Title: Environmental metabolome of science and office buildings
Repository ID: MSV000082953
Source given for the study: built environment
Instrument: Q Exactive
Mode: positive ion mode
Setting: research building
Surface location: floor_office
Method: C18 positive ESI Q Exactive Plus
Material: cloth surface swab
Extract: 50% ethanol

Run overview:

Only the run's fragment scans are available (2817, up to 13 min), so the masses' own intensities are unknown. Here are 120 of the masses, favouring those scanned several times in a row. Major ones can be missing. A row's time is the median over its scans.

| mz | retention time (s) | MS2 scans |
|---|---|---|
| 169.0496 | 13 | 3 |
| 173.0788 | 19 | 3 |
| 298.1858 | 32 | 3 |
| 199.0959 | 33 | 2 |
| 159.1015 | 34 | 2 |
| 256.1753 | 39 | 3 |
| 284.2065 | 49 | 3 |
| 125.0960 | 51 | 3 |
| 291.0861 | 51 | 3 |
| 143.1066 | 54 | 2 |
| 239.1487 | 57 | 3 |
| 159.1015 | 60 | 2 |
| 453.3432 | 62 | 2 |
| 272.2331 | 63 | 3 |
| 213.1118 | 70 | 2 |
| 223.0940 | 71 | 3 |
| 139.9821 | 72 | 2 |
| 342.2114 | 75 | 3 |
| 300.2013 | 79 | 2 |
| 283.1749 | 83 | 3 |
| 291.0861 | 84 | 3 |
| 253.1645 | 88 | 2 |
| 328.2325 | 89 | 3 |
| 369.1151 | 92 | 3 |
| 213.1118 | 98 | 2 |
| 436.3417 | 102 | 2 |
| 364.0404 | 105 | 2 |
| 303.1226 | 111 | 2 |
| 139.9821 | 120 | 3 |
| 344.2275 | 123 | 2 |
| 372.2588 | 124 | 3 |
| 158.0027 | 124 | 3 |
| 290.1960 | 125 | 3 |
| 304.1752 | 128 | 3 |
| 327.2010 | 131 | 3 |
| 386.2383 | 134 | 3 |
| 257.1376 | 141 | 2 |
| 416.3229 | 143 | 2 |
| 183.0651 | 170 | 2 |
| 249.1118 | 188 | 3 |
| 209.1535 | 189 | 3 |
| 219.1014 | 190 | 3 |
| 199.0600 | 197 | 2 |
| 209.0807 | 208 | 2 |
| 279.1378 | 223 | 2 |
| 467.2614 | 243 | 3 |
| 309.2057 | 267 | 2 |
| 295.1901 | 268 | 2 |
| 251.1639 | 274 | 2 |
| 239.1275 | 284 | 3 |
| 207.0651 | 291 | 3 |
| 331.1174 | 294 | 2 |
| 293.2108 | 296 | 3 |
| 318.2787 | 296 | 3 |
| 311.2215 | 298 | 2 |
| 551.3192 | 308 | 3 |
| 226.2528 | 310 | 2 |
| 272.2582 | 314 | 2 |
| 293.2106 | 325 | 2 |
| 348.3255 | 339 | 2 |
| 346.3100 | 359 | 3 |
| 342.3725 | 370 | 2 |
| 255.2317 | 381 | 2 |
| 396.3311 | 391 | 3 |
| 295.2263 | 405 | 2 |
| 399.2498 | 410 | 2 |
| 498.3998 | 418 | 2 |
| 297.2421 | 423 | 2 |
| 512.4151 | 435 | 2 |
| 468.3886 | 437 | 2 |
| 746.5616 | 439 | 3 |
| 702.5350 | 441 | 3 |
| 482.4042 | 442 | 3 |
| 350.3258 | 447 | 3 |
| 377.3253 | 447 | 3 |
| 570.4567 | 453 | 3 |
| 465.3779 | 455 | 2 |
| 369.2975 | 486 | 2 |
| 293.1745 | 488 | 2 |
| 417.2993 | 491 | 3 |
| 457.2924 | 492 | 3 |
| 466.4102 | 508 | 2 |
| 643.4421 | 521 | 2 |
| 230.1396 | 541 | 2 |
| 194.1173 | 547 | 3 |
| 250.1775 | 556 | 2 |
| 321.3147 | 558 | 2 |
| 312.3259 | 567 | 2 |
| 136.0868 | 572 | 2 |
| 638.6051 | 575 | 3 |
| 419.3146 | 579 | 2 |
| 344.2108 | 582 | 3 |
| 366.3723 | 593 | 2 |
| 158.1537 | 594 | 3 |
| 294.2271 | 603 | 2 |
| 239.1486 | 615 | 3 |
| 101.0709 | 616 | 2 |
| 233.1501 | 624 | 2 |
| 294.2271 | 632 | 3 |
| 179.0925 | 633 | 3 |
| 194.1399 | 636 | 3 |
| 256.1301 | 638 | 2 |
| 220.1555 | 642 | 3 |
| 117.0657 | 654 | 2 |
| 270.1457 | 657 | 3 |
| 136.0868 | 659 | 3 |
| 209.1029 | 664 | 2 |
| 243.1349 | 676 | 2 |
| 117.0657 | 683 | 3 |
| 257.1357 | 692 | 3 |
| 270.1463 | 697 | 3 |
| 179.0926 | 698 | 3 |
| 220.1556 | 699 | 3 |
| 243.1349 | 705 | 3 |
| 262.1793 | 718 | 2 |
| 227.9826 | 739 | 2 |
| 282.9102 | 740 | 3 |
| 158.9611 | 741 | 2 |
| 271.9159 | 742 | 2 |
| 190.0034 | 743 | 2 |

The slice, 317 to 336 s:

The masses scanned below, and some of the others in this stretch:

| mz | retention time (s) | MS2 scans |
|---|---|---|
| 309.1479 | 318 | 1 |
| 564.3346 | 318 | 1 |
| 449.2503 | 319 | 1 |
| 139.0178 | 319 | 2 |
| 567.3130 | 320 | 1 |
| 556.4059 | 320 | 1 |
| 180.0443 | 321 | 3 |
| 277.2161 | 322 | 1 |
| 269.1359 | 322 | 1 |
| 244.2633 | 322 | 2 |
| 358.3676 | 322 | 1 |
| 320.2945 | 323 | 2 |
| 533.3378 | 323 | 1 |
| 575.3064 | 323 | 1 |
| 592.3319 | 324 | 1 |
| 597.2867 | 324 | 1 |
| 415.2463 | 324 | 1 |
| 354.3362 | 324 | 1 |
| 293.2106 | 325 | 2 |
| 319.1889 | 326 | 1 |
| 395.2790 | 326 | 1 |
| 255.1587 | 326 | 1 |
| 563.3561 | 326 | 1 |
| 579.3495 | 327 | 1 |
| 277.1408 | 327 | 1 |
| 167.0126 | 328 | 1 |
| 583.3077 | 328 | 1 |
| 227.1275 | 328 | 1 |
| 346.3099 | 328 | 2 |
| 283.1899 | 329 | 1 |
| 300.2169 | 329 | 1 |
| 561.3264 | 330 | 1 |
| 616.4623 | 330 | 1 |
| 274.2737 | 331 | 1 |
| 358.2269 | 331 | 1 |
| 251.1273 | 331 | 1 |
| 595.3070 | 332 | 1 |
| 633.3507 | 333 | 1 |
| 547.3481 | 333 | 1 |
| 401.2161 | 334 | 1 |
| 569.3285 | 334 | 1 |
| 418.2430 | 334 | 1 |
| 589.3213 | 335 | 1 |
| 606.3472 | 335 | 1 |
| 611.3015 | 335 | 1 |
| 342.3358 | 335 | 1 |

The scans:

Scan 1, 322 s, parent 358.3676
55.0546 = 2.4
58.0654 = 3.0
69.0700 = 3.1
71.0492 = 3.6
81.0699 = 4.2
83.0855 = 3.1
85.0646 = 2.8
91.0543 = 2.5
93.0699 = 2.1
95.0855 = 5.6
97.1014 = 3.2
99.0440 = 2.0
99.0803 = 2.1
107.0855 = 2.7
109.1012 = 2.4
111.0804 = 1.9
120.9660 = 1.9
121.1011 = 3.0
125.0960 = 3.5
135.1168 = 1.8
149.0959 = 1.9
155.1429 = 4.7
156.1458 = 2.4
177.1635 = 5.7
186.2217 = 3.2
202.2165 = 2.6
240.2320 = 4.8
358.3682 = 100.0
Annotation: Best ion formula, uncertain: C22H48NO2+. A better scan would help confirm this. Confidence 0.75.
Peak formulas, by exact mass: m/z 55.0546 C4H7+; m/z 58.0654 C3H8N+; m/z 69.0700 C5H9+; m/z 71.0492 C4H7O+; m/z 81.0699 C6H9+; m/z 83.0855 C6H11+; m/z 85.0646 C5H9O+; m/z 93.0699 C7H9+; m/z 95.0855 C7H11+; m/z 97.1014 C7H13+; m/z 99.0803 C6H11O+; m/z 107.0855 C8H11+; m/z 109.1012 C8H13+; m/z 111.0804 C7H11O+; m/z 121.1011 C9H13+; m/z 125.0960 C8H13O+; m/z 135.1168 C10H15+; m/z 155.1429 C10H19O+; m/z 177.1635 C13H21+; m/z 186.2217 C12H28N+; m/z 202.2165 C12H28NO+; m/z 358.3682 precursor

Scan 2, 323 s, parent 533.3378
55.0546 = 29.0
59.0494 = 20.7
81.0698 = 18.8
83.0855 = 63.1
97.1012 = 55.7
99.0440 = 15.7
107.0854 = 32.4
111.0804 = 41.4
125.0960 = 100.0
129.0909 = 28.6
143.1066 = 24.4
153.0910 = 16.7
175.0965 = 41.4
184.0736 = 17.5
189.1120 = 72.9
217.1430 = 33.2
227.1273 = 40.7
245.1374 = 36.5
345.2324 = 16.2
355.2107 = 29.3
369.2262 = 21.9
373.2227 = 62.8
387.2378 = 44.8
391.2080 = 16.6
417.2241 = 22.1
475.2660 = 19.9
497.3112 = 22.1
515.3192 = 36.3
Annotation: Small ions: 153.0910 C9H13O2+, 143.1066 C8H15O2+, 129.0909 C7H13O2+, 125.0960 C8H13O+, 111.0804 C7H11O+, 107.0854 C8H11+, 99.0440 C5H7O2+, 97.1012 C7H13+, 83.0855 C6H11+, 81.0698 C6H9+, 59.0494 C3H7O+, 55.0546 C4H7+. Formula: undetermined. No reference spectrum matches.

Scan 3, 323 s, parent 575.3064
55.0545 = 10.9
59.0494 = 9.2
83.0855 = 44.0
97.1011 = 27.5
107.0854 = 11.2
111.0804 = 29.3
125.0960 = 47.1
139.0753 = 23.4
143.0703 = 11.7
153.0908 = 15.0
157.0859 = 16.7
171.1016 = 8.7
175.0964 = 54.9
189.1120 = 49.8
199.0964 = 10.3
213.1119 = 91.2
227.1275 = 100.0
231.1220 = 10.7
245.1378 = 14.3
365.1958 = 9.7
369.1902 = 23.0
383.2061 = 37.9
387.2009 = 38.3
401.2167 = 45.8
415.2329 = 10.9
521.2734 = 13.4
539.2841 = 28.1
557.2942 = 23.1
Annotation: Best ion formula, uncertain: C28H47O12+.
Peak formulas, by exact mass: m/z 55.0545 C4H7+; m/z 59.0494 C3H7O+; m/z 83.0855 C6H11+; m/z 97.1011 C7H13+; m/z 107.0854 C8H11+; m/z 111.0804 C7H11O+; m/z 125.0960 C8H13O+; m/z 139.0753 C8H11O2+; m/z 143.0703 C7H11O3+; m/z 153.0908 C9H13O2+; m/z 157.0859 C8H13O3+; m/z 171.1016 C9H15O3+; m/z 175.0964 C8H15O4+; m/z 189.1120 C9H17O4+; m/z 199.0964 C10H15O4+; m/z 213.1119 C11H17O4+; m/z 227.1275 C12H19O4+; m/z 231.1220 C11H19O5+; m/z 245.1378 C12H21O5+; m/z 365.1958 C20H29O6+; m/z 369.1902 C19H29O7+; m/z 383.2061 C20H31O7+; m/z 387.2009 C19H31O8+; m/z 401.2167 C20H33O8+; m/z 415.2329 C21H35O8+; m/z 521.2734 C28H41O9+; m/z 539.2841 C28H43O10+; m/z 557.2942 C28H45O11+

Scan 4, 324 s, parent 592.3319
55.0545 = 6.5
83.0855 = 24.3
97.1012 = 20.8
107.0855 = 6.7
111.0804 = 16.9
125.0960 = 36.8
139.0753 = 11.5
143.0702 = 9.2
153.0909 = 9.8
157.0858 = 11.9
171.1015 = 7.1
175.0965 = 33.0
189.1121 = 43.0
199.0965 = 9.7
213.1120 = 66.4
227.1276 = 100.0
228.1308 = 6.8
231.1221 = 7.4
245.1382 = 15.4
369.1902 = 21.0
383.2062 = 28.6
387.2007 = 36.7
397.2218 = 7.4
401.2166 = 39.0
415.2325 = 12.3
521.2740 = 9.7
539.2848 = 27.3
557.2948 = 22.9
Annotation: Best ion formula, uncertain: C28H50NO12+.
Peak formulas, by exact mass: m/z 55.0545 C4H7+; m/z 83.0855 C6H11+; m/z 97.1012 C7H13+; m/z 107.0855 C8H11+; m/z 111.0804 C7H11O+; m/z 125.0960 C8H13O+; m/z 139.0753 C8H11O2+; m/z 143.0702 C7H11O3+; m/z 153.0909 C9H13O2+; m/z 157.0858 C8H13O3+; m/z 171.1015 C9H15O3+; m/z 175.0965 C8H15O4+; m/z 189.1121 C9H17O4+; m/z 199.0965 C10H15O4+; m/z 213.1120 C11H17O4+; m/z 227.1276 C12H19O4+; m/z 231.1221 C11H19O5+; m/z 245.1382 C12H21O5+; m/z 369.1902 C19H29O7+; m/z 383.2062 C20H31O7+; m/z 387.2007 C19H31O8+; m/z 397.2218 C21H33O7+; m/z 401.2166 C20H33O8+; m/z 415.2325 C21H35O8+; m/z 521.2740 C28H41O9+; m/z 539.2848 C28H43O10+; m/z 557.2948 C28H45O11+

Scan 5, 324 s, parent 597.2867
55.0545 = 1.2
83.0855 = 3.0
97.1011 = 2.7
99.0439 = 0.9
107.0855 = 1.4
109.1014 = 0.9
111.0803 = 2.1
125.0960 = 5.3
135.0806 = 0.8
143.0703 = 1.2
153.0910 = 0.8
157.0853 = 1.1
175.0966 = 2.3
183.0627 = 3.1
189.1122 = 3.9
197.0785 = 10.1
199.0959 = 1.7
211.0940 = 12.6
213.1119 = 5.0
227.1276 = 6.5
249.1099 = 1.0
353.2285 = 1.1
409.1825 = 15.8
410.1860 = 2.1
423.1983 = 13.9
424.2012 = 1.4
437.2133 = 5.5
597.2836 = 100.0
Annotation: Precursor ion composition C23H45ClF3N4O8+; no structure assigned.
Peak formulas, by exact mass: m/z 55.0545 C4H7+; m/z 83.0855 C6H11+; m/z 97.1011 C7H13+; m/z 99.0439 C5H7O2+; m/z 107.0855 C8H11+; m/z 109.1014 C8H13+; m/z 111.0803 C7H11O+; m/z 125.0960 C8H13O+; m/z 143.0703 C7H11O3+; m/z 157.0853 C8H13O3+; m/z 175.0966 C8H15O4+; m/z 183.0627 C7H10F3O2+; m/z 189.1122 C9H17O4+; m/z 197.0785 C8H12F3O2+; m/z 211.0940 C9H14F3O2+; m/z 249.1099 C12H16F3O2+; m/z 409.1825 C14H29ClF3N4O4+; m/z 597.2836 precursor

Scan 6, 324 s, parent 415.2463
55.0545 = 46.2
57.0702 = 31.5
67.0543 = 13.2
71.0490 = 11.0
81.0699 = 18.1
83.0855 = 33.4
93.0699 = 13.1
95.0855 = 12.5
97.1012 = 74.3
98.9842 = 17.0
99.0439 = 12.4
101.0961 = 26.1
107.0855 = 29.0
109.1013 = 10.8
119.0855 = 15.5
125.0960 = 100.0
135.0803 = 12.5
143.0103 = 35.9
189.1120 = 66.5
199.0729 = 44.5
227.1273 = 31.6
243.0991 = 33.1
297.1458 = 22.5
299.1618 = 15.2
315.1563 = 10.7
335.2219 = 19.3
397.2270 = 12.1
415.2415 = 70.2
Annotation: Small ions: 135.0803 C9H11O+, 125.0960 C8H13O+, 119.0855 C9H11+, 109.1013 C8H13+, 107.0855 C8H11+, 101.0961 C6H13O+, 99.0439 C5H7O2+, 97.1012 C7H13+, 95.0855 C7H11+, 93.0699 C7H9+, 83.0855 C6H11+, 81.0699 C6H9+, 71.0490 C4H7O+, 67.0543 C5H7+, 57.0702 C4H9+, 55.0545 C4H7+. Formula: undetermined. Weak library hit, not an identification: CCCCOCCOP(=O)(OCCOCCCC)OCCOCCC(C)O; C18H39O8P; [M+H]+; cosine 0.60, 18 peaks.

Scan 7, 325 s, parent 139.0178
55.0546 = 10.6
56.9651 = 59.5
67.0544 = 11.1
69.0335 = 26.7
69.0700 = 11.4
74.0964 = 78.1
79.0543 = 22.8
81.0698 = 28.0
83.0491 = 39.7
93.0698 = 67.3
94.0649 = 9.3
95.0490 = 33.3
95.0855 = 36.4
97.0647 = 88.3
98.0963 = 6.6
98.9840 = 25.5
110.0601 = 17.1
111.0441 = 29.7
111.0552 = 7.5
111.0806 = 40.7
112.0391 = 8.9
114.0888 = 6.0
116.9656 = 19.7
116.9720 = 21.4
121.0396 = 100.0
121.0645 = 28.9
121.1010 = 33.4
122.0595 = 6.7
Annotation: Small ions: 55.0546 C4H7+. Formula: undetermined. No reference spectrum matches.

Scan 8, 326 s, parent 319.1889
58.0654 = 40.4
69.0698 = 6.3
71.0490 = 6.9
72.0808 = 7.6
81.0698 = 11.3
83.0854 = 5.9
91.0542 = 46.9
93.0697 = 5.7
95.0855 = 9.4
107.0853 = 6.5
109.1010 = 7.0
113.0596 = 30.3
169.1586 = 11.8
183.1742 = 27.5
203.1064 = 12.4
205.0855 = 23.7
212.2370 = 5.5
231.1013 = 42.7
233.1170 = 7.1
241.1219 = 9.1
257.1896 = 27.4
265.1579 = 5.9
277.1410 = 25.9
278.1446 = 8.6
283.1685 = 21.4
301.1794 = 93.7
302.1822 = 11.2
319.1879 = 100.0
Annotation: Precursor loses H2O to 301.1794, 2 H2O to 283.1685, C3H6 to 277.1410. Small ions: 169.1586 C11H21O+, 113.0596 C6H9O2+, 109.1010 C8H13+, 107.0853 C8H11+, 95.0855 C7H11+, 93.0697 C7H9+, 91.0542 C7H7+, 83.0854 C6H11+, 81.0698 C6H9+, 72.0808 C4H10N+, 71.0490 C4H7O+, 69.0698 C5H9+, 58.0654 C3H8N+. Often a marker: 91.0542 (benzyl or tropylium); isomers are possible. Tentative formulas, best first: C14H28ClN4O2+ 0.13. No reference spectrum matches.

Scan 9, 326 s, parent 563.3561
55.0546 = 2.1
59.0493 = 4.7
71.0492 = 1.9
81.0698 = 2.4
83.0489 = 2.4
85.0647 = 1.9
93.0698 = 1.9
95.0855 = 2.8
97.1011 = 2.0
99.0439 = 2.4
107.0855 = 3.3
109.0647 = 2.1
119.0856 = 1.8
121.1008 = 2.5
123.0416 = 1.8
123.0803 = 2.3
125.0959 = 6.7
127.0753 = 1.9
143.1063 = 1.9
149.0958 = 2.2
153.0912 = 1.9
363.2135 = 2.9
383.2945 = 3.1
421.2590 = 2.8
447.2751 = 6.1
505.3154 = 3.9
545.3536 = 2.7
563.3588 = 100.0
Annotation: Small ions: 153.0912 C9H13O2+, 149.0958 C10H13O+, 143.1063 C8H15O2+, 127.0753 C7H11O2+, 125.0959 C8H13O+, 123.0803 C8H11O+, 121.1008 C9H13+, 119.0856 C9H11+, 109.0647 C7H9O+, 107.0855 C8H11+, 99.0439 C5H7O2+, 97.1011 C7H13+, 95.0855 C7H11+, 93.0698 C7H9+, 85.0647 C5H9O+, 83.0489 C5H7O+, 81.0698 C6H9+, 71.0492 C4H7O+, 59.0493 C3H7O+, 55.0546 C4H7+. Formula: undetermined. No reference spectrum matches.

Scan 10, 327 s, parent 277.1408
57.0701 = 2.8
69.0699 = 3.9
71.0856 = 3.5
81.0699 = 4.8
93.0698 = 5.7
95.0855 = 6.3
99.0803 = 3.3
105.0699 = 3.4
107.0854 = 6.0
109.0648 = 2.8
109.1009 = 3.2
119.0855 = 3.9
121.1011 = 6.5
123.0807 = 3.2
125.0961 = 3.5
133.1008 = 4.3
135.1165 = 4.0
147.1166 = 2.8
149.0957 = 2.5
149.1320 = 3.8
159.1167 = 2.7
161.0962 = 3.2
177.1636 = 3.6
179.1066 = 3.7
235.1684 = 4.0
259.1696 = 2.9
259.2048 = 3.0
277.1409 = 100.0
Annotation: Ion C14H22NaO4+, likely [M+Na]+ of C14H22O4; structure open. Confidence 0.85.
Peak formulas, by exact mass: m/z 57.0701 C4H9+; m/z 69.0699 C5H9+; m/z 71.0856 C5H11+; m/z 81.0699 C6H9+; m/z 93.0698 C7H9+; m/z 95.0855 C7H11+; m/z 99.0803 C6H11O+; m/z 105.0699 C8H9+; m/z 107.0854 C8H11+; m/z 109.0648 C7H9O+; m/z 109.1009 C8H13+; m/z 119.0855 C9H11+; m/z 121.1011 C9H13+; m/z 123.0807 C8H11O+; m/z 125.0961 C8H13O+; m/z 133.1008 C10H13+; m/z 135.1165 C10H15+; m/z 147.1166 C11H15+; m/z 149.0957 C10H13O+; m/z 149.1320 C11H17+; m/z 159.1167 C12H15+; m/z 161.0962 C11H13O+; m/z 179.1066 C11H15O2+; m/z 277.1409 precursor

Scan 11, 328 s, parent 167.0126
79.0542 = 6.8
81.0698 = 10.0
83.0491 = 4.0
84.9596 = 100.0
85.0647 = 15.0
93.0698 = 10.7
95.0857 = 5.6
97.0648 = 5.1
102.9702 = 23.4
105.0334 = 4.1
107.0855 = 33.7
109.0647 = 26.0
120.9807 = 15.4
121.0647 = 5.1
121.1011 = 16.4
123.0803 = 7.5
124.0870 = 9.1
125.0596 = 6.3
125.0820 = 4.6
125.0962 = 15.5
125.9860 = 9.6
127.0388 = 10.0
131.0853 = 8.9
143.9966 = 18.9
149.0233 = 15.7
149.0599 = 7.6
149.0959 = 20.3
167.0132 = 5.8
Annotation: Probably not a sample metabolite as such: calcium adduct ion, CaC5H7N2O2+. A better scan would help confirm this. Confidence 0.87.

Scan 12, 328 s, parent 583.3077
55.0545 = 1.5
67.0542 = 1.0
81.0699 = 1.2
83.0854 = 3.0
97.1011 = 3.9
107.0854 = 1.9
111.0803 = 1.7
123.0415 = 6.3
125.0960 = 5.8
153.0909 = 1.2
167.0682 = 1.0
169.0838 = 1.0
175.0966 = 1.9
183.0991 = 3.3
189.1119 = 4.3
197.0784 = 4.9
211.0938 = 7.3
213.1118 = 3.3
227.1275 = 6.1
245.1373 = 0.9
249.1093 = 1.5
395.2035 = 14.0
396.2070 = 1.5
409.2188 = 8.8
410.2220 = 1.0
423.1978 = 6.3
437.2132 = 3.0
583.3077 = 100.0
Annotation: Best ion formula, uncertain: C28H48NaO11+.
Peak formulas, by exact mass: m/z 55.0545 C4H7+; m/z 67.0542 C5H7+; m/z 81.0699 C6H9+; m/z 83.0854 C6H11+; m/z 97.1011 C7H13+; m/z 107.0854 C8H11+; m/z 111.0803 C7H11O+; m/z 123.0415 C5H8NaO2+; m/z 125.0960 C8H13O+; m/z 153.0909 C9H13O2+; m/z 167.0682 C7H12NaO3+; m/z 169.0838 C7H14NaO3+; m/z 175.0966 C8H15O4+; m/z 183.0991 C8H16NaO3+; m/z 189.1119 C9H17O4+; m/z 197.0784 C8H14NaO4+; m/z 211.0938 C9H16NaO4+; m/z 213.1118 C11H17O4+; m/z 227.1275 C12H19O4+; m/z 245.1373 C12H21O5+; m/z 249.1093 C12H18NaO4+; m/z 395.2035 C19H32NaO7+; m/z 409.2188 C20H34NaO7+; m/z 423.1978 C20H32NaO8+; m/z 437.2132 C21H34NaO8+; m/z 583.3077 precursor

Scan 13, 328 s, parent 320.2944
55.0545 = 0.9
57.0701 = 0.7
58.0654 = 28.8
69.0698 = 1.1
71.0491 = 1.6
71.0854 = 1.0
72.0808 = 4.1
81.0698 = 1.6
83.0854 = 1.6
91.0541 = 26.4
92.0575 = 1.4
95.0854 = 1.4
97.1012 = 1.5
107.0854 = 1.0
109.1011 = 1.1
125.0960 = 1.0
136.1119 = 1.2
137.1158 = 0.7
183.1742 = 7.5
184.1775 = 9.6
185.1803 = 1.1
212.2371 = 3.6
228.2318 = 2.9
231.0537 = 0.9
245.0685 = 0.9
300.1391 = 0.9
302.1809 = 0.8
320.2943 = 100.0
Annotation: Ion C21H38NO+, likely [M]+ of C21H38NO; structure open. Confidence 0.94.
Peak formulas, by exact mass: m/z 58.0654 C3H8N+; m/z 71.0491 C4H7O+; m/z 72.0808 C4H10N+; m/z 81.0698 C6H9+; m/z 83.0854 C6H11+; m/z 91.0541 C7H7+; m/z 95.0854 C7H11+; m/z 97.1012 C7H13+; m/z 136.1119 C9H14N+; m/z 183.1742 C12H23O+; m/z 212.2371 C14H30N+; m/z 228.2318 C14H30NO+; m/z 320.2943 precursor

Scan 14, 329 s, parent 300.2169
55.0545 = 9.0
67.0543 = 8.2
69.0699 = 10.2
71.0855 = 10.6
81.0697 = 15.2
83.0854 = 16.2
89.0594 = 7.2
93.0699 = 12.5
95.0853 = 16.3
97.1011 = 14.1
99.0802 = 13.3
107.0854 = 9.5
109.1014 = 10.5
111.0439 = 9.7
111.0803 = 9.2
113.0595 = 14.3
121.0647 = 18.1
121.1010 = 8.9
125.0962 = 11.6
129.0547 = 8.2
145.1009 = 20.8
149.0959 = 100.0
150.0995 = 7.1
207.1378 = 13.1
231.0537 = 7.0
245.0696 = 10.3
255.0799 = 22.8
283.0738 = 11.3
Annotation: Ion C16H30NO4+, likely [M+NH4]+ of C16H26O4; structure open. Confidence 0.91.
Peak formulas, by exact mass: m/z 55.0545 C4H7+; m/z 67.0543 C5H7+; m/z 69.0699 C5H9+; m/z 71.0855 C5H11+; m/z 81.0697 C6H9+; m/z 83.0854 C6H11+; m/z 93.0699 C7H9+; m/z 95.0853 C7H11+; m/z 97.1011 C7H13+; m/z 99.0802 C6H11O+; m/z 107.0854 C8H11+; m/z 109.1014 C8H13+; m/z 111.0439 C6H7O2+; m/z 111.0803 C7H11O+; m/z 113.0595 C6H9O2+; m/z 121.0647 C8H9O+; m/z 121.1010 C9H13+; m/z 125.0962 C8H13O+; m/z 129.0547 C6H9O3+; m/z 145.1009 C11H13+; m/z 149.0959 C10H13O+; m/z 207.1378 C13H19O2+

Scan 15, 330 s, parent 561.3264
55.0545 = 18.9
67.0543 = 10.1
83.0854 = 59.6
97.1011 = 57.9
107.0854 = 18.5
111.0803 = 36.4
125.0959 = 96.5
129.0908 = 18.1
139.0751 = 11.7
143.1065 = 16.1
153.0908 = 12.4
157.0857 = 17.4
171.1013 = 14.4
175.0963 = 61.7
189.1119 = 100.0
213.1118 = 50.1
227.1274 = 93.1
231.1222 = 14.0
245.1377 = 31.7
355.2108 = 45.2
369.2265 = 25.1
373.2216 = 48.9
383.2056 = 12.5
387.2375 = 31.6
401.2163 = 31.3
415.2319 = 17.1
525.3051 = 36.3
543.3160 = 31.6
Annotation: Best ion formula, uncertain: C28H49O11+.
Peak formulas, by exact mass: m/z 55.0545 C4H7+; m/z 67.0543 C5H7+; m/z 83.0854 C6H11+; m/z 97.1011 C7H13+; m/z 107.0854 C8H11+; m/z 111.0803 C7H11O+; m/z 125.0959 C8H13O+; m/z 129.0908 C7H13O2+; m/z 139.0751 C8H11O2+; m/z 143.1065 C8H15O2+; m/z 153.0908 C9H13O2+; m/z 157.0857 C8H13O3+; m/z 171.1013 C9H15O3+; m/z 175.0963 C8H15O4+; m/z 189.1119 C9H17O4+; m/z 213.1118 C11H17O4+; m/z 227.1274 C12H19O4+; m/z 231.1222 C11H19O5+; m/z 245.1377 C12H21O5+; m/z 355.2108 C19H31O6+; m/z 369.2265 C20H33O6+; m/z 373.2216 C19H33O7+; m/z 383.2056 C20H31O7+; m/z 387.2375 C20H35O7+; m/z 401.2163 C20H33O8+; m/z 415.2319 C21H35O8+; m/z 525.3051 C28H45O9+; m/z 543.3160 C28H47O10+

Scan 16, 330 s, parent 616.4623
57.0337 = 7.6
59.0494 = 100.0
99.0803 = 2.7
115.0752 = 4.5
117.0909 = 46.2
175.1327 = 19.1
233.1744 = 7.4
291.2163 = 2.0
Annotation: Likely PPG (10), CC(O)COC(C)COC(C)COC(C)COC(C)COC(C)COC(C)COC(C)COC(C)COC(C)CO (C30H62O11, [M+NH4]+). Confidence 0.81.
Peak formulas, by exact mass: m/z 57.0337 C3H5O+; m/z 59.0494 C3H7O+; m/z 115.0752 C6H11O2+; m/z 117.0909 C6H13O2+; m/z 175.1327 C9H19O3+; m/z 233.1744 C12H25O4+
Ranked candidates for C30H62O11 [M+NH4]+: PPG (10), CC(O)COC(C)COC(C)COC(C)COC(C)COC(C)COC(C)COC(C)COC(C)COC(C)CO 81%; CC(O)COC(C)COC(C)COC(C)COC(C)COCC(C)OCC(C)OCC(C)OCC(C)OCC(C)O 6%; not listed 13%

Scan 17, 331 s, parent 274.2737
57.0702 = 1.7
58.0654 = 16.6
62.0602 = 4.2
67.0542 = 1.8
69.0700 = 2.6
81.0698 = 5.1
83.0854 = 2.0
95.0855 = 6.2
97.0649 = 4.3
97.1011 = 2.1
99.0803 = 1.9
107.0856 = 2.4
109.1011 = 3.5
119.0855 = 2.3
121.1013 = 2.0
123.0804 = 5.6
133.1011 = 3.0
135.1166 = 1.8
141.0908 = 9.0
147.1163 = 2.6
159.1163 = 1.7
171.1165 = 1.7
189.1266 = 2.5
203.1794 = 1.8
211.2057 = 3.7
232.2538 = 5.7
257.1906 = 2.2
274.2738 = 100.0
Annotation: Best ion formula, uncertain: C16H36NO2+. Confidence 0.86.
Peak formulas, by exact mass: m/z 57.0702 C4H9+; m/z 58.0654 C3H8N+; m/z 62.0602 C2H8NO+; m/z 67.0542 C5H7+; m/z 69.0700 C5H9+; m/z 81.0698 C6H9+; m/z 83.0854 C6H11+; m/z 95.0855 C7H11+; m/z 97.0649 C6H9O+; m/z 97.1011 C7H13+; m/z 99.0803 C6H11O+; m/z 107.0856 C8H11+; m/z 109.1011 C8H13+; m/z 121.1013 C9H13+; m/z 135.1166 C10H15+; m/z 211.2057 C14H27O+; m/z 274.2738 precursor

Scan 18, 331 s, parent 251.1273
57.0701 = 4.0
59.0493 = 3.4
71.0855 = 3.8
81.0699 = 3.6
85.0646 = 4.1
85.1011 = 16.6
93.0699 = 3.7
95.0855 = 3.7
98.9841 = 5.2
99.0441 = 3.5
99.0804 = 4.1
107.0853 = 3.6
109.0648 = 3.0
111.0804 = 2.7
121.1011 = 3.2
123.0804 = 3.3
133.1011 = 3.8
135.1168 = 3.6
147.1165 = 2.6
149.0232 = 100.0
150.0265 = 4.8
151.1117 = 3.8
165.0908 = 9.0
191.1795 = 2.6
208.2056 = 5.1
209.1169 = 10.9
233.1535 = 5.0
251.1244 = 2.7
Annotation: Ion C14H19O4+, likely [M+H]+ of C14H18O4; structure open. Confidence 0.98.
Peak formulas, by exact mass: m/z 57.0701 C4H9+; m/z 85.0646 C5H9O+; m/z 85.1011 C6H13+; m/z 99.0804 C6H11O+; m/z 149.0232 C8H5O3+; m/z 165.0908 C10H13O2+; m/z 209.1169 C12H17O3+

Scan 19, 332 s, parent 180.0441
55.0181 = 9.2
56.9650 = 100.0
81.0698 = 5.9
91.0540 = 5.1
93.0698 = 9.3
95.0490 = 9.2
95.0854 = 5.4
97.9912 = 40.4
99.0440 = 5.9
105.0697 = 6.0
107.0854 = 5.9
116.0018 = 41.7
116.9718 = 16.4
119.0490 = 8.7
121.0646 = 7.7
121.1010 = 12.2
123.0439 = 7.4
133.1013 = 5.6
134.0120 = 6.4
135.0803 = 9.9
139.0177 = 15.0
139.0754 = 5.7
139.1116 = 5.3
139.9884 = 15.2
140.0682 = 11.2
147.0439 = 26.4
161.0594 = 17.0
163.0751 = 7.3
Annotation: Small ions: 105.0697 C8H9+, 99.0440 C5H7O2+, 55.0181 C3H3O+. Formula: undetermined. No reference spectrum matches.

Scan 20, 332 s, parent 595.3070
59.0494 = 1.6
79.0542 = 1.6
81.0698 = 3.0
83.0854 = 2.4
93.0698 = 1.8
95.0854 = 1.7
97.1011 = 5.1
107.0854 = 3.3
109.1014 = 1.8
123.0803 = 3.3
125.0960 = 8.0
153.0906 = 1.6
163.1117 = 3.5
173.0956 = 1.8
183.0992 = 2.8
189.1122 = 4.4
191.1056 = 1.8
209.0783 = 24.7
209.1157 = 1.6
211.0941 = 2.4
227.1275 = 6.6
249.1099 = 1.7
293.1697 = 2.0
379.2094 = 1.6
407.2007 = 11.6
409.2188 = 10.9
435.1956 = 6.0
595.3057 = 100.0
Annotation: Level 4: C23H47F3N4O8P+.
Peak formulas, by exact mass: m/z 59.0494 C3H7O+; m/z 79.0542 C6H7+; m/z 81.0698 C6H9+; m/z 83.0854 C6H11+; m/z 93.0698 C7H9+; m/z 95.0854 C7H11+; m/z 97.1011 C7H13+; m/z 107.0854 C8H11+; m/z 109.1014 C8H13+; m/z 125.0960 C8H13O+; m/z 163.1117 C11H15O+; m/z 183.0992 C8H14F3O+; m/z 189.1122 C9H17O4+; m/z 209.0783 C9H12F3O2+; m/z 211.0941 C9H14F3O2+; m/z 227.1275 C12H19O4+; m/z 595.3057 precursor

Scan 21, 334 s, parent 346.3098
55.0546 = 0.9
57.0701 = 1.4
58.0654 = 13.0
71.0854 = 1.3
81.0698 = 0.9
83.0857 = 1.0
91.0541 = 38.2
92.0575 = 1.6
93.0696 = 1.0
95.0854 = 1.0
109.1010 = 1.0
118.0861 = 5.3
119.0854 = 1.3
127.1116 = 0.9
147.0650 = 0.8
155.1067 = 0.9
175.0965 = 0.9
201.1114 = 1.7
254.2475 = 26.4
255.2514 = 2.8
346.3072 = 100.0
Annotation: Tentative formulas, best first: C23H40NO+ 0.77. If right, neutral C23H39NO, [M+H]+. Under C23H40NO+: assigned product ions: 254.2475 C16H32NO+, 91.0541 C7H7+, 58.0654 C3H8N+. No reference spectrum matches.

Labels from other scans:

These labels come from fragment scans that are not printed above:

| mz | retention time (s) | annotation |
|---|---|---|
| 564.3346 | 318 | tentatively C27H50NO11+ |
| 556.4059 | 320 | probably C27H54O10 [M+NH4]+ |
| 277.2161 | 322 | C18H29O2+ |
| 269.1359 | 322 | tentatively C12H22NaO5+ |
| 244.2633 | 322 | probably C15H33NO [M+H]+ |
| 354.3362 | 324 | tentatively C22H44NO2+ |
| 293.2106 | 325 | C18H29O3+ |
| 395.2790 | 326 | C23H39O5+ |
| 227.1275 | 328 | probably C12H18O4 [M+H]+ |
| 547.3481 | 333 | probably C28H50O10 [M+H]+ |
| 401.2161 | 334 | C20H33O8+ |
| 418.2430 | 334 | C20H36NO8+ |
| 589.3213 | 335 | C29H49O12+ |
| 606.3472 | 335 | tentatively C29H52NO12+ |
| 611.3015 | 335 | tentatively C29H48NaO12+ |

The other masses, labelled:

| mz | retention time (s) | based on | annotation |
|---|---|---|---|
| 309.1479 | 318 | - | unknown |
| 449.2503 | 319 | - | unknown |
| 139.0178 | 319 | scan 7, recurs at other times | unknown (perhaps background, or a peak's tail) |
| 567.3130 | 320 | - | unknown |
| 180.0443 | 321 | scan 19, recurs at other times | unknown (perhaps background, or a peak's tail) |
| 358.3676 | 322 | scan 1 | tentatively C22H48NO2+ |
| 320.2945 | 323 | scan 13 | probably C21H38NO [M]+ |
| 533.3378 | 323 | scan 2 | unknown |
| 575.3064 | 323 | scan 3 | tentatively C28H47O12+ |
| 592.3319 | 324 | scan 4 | tentatively C28H50NO12+ |
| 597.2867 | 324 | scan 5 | C23H45ClF3N4O8+ |
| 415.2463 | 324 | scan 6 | unknown |
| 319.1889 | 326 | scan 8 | unknown |
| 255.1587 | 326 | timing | probably [M+H]+ of the molecule that gives 277.1408 (C14H22O4) |
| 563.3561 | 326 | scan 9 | unknown |
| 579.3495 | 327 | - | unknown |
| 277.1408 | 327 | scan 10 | probably C14H22O4 [M+Na]+ |
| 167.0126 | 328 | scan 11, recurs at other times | probably a calcium adduct ion (perhaps background, or a peak's tail) |
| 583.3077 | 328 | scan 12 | tentatively C28H48NaO11+ |
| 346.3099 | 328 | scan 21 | unknown |
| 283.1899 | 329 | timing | probably [M+H]+ of the molecule that gives 300.2169 (C16H26O4) |
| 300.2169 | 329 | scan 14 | probably C16H26O4 [M+NH4]+ |
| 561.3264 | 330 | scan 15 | tentatively C28H49O11+ |
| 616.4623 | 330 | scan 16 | likely PPG (10), C30H62O11 [M+NH4]+, usually a lab contaminant |
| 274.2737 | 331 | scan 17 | tentatively C16H36NO2+ |
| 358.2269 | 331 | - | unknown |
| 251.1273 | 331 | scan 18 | probably C14H18O4 [M+H]+ |
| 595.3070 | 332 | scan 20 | C23H47F3N4O8P+ |
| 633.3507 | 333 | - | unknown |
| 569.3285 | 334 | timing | probably [M+Na]+ of the molecule that gives 547.3481 (C28H50O10) |
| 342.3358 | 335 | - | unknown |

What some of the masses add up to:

- At 327 s, 2 masses probably come from one molecule, C14H22O4: 277.1408 [M+Na]+ and 255.1587 [M+H]+.
- At 329 s, 2 masses probably come from one molecule, C16H26O4: 300.2169 [M+NH4]+ and 283.1899 [M+H]+.
- At 333 s, 2 masses probably come from one molecule, C28H50O10: 547.3481 [M+H]+ and 569.3285 [M+Na]+.